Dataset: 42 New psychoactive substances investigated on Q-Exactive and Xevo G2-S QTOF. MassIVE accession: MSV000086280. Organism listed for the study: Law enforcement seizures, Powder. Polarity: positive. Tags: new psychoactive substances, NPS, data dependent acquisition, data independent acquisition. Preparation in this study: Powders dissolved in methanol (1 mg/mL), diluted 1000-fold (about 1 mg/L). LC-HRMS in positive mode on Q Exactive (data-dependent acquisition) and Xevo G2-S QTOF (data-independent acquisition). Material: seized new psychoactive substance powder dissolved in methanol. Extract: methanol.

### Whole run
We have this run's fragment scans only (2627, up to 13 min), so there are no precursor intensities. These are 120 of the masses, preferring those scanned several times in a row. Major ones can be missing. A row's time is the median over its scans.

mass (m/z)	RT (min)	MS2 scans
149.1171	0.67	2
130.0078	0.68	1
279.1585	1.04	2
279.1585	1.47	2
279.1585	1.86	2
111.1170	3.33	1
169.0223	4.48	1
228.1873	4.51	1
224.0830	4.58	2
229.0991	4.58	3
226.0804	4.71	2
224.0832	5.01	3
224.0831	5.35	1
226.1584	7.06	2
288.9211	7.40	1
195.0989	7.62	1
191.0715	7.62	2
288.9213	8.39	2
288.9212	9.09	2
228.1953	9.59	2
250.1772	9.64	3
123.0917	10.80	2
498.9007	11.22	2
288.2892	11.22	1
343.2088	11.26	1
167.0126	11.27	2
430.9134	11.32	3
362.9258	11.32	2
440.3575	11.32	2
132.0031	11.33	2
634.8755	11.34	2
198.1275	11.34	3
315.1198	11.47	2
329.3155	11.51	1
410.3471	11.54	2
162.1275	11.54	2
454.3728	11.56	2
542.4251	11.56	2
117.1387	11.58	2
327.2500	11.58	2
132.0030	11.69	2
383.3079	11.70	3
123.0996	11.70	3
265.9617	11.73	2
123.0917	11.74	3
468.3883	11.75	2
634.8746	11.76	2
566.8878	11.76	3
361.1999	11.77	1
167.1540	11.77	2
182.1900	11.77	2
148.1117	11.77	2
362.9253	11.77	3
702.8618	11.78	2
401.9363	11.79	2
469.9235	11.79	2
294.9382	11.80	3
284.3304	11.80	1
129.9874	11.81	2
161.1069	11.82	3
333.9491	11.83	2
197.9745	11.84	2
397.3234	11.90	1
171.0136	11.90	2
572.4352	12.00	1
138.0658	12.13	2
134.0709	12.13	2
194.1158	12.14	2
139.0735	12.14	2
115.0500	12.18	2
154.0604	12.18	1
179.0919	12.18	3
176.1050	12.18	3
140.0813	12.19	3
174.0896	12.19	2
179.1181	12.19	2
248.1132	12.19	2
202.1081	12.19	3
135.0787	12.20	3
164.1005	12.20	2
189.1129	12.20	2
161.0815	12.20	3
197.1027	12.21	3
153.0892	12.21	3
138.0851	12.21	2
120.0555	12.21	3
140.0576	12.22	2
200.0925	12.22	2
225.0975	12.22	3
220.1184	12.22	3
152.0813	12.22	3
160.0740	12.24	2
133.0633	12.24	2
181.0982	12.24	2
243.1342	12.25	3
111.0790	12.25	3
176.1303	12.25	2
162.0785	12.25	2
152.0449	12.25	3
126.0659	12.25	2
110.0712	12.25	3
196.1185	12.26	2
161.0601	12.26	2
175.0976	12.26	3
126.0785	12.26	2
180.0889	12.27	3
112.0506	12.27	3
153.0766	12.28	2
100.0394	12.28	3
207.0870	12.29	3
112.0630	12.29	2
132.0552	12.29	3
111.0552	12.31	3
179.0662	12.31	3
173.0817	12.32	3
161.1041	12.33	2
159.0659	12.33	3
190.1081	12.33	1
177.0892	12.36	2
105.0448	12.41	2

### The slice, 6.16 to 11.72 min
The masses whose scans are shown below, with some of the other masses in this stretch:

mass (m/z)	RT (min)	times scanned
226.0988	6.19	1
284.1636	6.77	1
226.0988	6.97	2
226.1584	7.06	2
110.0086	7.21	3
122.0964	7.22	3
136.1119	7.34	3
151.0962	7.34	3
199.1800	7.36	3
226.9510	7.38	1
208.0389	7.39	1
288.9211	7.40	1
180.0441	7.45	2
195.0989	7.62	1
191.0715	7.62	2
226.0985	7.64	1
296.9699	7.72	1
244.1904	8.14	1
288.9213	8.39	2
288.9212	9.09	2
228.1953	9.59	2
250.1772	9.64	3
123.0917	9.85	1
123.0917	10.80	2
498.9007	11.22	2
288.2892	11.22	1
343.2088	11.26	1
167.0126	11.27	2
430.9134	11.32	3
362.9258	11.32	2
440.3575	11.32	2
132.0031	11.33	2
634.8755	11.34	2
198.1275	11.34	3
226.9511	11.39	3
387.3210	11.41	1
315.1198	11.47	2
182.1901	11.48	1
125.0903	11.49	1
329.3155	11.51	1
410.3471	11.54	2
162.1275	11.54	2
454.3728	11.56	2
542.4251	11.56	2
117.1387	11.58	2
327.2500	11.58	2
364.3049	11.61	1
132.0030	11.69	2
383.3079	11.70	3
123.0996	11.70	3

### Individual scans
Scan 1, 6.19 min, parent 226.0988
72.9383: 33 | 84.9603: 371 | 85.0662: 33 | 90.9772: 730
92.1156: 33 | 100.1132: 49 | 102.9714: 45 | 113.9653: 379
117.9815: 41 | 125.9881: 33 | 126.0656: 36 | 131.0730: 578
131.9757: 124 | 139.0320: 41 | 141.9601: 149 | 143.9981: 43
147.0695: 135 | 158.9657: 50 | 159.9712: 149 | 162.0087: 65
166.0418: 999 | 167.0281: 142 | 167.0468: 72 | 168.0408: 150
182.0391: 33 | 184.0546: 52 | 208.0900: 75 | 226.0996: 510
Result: C12H17ClNO+; most likely C12H16ClNO as [M+H]+. No structure assigned.

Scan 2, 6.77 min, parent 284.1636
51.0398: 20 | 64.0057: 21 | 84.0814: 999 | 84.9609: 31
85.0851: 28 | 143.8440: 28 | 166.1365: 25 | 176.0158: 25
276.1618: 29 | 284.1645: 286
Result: Tentative composition C18H22NO2+. (p = 0.60).
Candidates for C18H21NO2 [M+H]+, with the chance of each: HDMP-28, COC(=O)C(c1ccc2ccccc2c1)C1CCCCN1, p=0.43; something else, p=0.57
Assigned peaks: 84.0814 C5H10N+; 284.1645 precursor

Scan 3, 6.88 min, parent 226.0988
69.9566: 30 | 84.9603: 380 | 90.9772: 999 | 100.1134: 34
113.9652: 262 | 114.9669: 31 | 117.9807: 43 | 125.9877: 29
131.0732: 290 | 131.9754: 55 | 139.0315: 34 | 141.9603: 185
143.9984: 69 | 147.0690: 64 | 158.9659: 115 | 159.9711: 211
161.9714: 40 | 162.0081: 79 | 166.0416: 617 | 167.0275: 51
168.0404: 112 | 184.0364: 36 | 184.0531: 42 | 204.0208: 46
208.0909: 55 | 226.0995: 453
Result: C12H17ClNO+; most likely C12H16ClNO as [M+H]+. No structure assigned. Much of the strong signal is not assigned to this ion.

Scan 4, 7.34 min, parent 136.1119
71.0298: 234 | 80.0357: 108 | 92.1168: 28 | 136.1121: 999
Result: Ion formula C9H14N+; adduct and structure open. This scan alone may not settle the call.

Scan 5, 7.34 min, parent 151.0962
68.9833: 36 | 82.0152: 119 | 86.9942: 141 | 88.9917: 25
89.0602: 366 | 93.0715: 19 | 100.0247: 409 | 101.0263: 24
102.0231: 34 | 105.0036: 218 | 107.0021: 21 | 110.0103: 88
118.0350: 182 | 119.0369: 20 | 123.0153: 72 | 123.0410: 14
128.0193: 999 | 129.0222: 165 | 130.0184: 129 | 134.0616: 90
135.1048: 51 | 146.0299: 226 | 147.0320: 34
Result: Ion formula C6H15O4+; adduct and structure open. Much of the strong signal is not assigned to this ion.

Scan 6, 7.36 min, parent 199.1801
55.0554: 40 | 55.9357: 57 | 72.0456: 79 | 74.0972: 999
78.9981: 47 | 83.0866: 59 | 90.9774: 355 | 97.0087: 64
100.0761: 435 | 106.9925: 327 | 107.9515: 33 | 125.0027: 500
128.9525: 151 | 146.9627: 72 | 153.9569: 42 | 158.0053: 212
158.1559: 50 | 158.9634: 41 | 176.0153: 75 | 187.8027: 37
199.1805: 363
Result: C11H23N2O+; most likely C11H22N2O as [M+H]+. No structure assigned.

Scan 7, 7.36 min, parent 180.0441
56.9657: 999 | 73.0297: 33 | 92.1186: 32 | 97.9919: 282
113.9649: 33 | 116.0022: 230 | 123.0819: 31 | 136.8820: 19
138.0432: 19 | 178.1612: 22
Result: Reads as calcium adduct ion (CaC6H10N3O+). (p = 0.62)

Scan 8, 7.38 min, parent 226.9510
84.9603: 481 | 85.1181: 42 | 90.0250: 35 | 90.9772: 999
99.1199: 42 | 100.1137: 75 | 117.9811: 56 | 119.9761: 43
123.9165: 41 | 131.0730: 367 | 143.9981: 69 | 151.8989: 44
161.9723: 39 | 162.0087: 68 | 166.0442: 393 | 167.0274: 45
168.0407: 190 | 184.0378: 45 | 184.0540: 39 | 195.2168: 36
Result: Reads as salt cluster ion. This scan alone may not settle the call. (p = 0.78)

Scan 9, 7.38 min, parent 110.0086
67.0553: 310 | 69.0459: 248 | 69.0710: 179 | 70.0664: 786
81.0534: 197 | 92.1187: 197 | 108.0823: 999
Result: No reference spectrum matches. No confident formula.

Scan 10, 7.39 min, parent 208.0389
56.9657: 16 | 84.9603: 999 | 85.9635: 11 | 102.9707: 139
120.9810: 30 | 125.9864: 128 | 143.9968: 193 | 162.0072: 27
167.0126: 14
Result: Reads as calcium adduct ion (CaC7H10N3O2+). (p = 0.80)

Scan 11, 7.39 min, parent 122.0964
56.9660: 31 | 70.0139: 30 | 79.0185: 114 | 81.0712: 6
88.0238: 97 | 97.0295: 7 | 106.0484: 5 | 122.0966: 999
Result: Ion formula C8H12N+; adduct and structure open. This scan alone may not settle the call.

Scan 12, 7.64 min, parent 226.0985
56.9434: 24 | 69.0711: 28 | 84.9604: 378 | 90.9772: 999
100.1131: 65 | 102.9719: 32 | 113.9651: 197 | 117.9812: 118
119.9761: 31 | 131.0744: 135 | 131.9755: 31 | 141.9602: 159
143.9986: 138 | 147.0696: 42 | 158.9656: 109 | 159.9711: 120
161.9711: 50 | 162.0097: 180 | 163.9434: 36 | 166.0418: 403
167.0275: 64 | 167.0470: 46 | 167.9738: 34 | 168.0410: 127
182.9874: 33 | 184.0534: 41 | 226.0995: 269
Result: C12H17ClNO+; most likely C12H16ClNO as [M+H]+. No structure assigned. Much of the strong signal is not assigned to this ion.

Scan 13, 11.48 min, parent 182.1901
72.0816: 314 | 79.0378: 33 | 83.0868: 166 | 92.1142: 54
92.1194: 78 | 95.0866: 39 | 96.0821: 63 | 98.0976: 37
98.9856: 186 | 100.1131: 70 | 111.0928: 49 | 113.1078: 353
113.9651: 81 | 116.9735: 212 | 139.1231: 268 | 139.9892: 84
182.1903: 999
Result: Ion formula C12H24N+; adduct and structure open.

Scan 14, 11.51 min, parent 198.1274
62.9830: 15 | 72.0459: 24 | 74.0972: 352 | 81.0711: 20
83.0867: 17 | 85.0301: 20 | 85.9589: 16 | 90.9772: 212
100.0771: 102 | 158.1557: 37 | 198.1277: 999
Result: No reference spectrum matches. No confident formula. Fragments with one fitting formula: 81.0711 C6H9+, 74.0972 C4H12N+.

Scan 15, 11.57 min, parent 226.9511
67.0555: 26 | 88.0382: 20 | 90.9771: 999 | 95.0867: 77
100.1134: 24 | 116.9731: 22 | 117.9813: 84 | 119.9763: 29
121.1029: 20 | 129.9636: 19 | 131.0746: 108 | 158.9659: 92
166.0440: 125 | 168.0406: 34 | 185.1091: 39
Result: Reads as salt cluster ion. This scan alone may not settle the call. (p = 0.95)

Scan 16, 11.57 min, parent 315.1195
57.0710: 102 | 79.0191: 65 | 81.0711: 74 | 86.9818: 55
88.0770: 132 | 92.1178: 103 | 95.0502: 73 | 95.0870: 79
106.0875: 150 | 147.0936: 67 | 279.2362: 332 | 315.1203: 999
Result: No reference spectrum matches. No confident formula. Fragments with one fitting formula: 106.0875 C4H12NO2+, 95.0870 C7H11+, 88.0770 C4H10NO+, 81.0711 C6H9+, 79.0191 C5H3O+, 57.0710 C4H9+.

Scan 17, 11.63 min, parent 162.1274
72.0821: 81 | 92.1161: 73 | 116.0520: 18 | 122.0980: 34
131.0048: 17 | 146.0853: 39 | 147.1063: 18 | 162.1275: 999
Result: Tentative composition C11H16N+. This scan alone may not settle the call.

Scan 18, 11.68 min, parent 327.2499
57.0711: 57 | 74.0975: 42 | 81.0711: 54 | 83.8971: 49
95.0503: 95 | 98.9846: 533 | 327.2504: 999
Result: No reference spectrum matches. No confident formula. Fragments with one fitting formula: 81.0711 C6H9+, 74.0975 C4H12N+, 57.0711 C4H9+.

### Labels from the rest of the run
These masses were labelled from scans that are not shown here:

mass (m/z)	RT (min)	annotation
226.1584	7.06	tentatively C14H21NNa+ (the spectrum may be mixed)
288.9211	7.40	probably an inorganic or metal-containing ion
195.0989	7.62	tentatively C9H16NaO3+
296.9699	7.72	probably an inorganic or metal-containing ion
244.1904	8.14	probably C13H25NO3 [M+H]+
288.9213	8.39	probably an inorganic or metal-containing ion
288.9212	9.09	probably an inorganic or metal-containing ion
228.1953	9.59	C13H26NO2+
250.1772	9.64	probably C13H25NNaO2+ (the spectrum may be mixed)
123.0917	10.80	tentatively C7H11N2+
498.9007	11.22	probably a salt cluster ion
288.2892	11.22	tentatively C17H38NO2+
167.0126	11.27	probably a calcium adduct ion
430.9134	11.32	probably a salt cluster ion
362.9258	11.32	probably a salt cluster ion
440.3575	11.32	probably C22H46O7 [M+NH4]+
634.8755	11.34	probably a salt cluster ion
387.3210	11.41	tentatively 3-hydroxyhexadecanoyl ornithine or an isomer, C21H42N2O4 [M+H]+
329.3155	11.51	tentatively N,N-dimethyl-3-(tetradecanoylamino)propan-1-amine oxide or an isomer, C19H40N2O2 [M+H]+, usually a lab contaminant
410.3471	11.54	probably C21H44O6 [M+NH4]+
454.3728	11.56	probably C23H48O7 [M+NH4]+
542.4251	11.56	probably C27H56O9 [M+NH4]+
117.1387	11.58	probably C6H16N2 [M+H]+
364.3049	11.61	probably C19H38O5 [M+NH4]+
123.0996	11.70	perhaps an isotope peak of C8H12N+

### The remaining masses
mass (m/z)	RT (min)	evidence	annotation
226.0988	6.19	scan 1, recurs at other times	probably C12H16ClNO [M+H]+ (perhaps background, or a peak's tail)
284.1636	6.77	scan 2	tentatively C18H22NO2+
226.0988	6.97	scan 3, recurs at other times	probably C12H16ClNO [M+H]+ (the spectrum may be mixed) (perhaps background, or a peak's tail)
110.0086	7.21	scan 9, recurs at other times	not assigned (perhaps background, or a peak's tail)
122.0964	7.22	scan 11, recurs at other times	probably C8H12N+ (perhaps background, or a peak's tail)
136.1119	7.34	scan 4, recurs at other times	probably C9H14N+ (perhaps background, or a peak's tail)
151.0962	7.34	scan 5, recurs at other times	probably C6H15O4+ (the spectrum may be mixed) (perhaps background, or a peak's tail)
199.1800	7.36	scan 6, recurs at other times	probably C11H22N2O [M+H]+ (perhaps background, or a peak's tail)
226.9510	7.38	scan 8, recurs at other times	probably a salt cluster ion (perhaps background, or a peak's tail)
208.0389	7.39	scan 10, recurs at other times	probably a calcium adduct ion (perhaps background, or a peak's tail)
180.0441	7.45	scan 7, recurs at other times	probably a calcium adduct ion (perhaps background, or a peak's tail)
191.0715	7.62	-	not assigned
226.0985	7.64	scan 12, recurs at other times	probably C12H16ClNO [M+H]+ (the spectrum may be mixed) (perhaps background, or a peak's tail)
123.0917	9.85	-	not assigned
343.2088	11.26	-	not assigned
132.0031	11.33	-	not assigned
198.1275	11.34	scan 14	not assigned
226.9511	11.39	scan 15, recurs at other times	probably a salt cluster ion (perhaps background, or a peak's tail)
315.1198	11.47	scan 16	not assigned
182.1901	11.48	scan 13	probably C12H24N+
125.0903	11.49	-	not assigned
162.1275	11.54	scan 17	tentatively C11H16N+
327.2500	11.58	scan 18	not assigned
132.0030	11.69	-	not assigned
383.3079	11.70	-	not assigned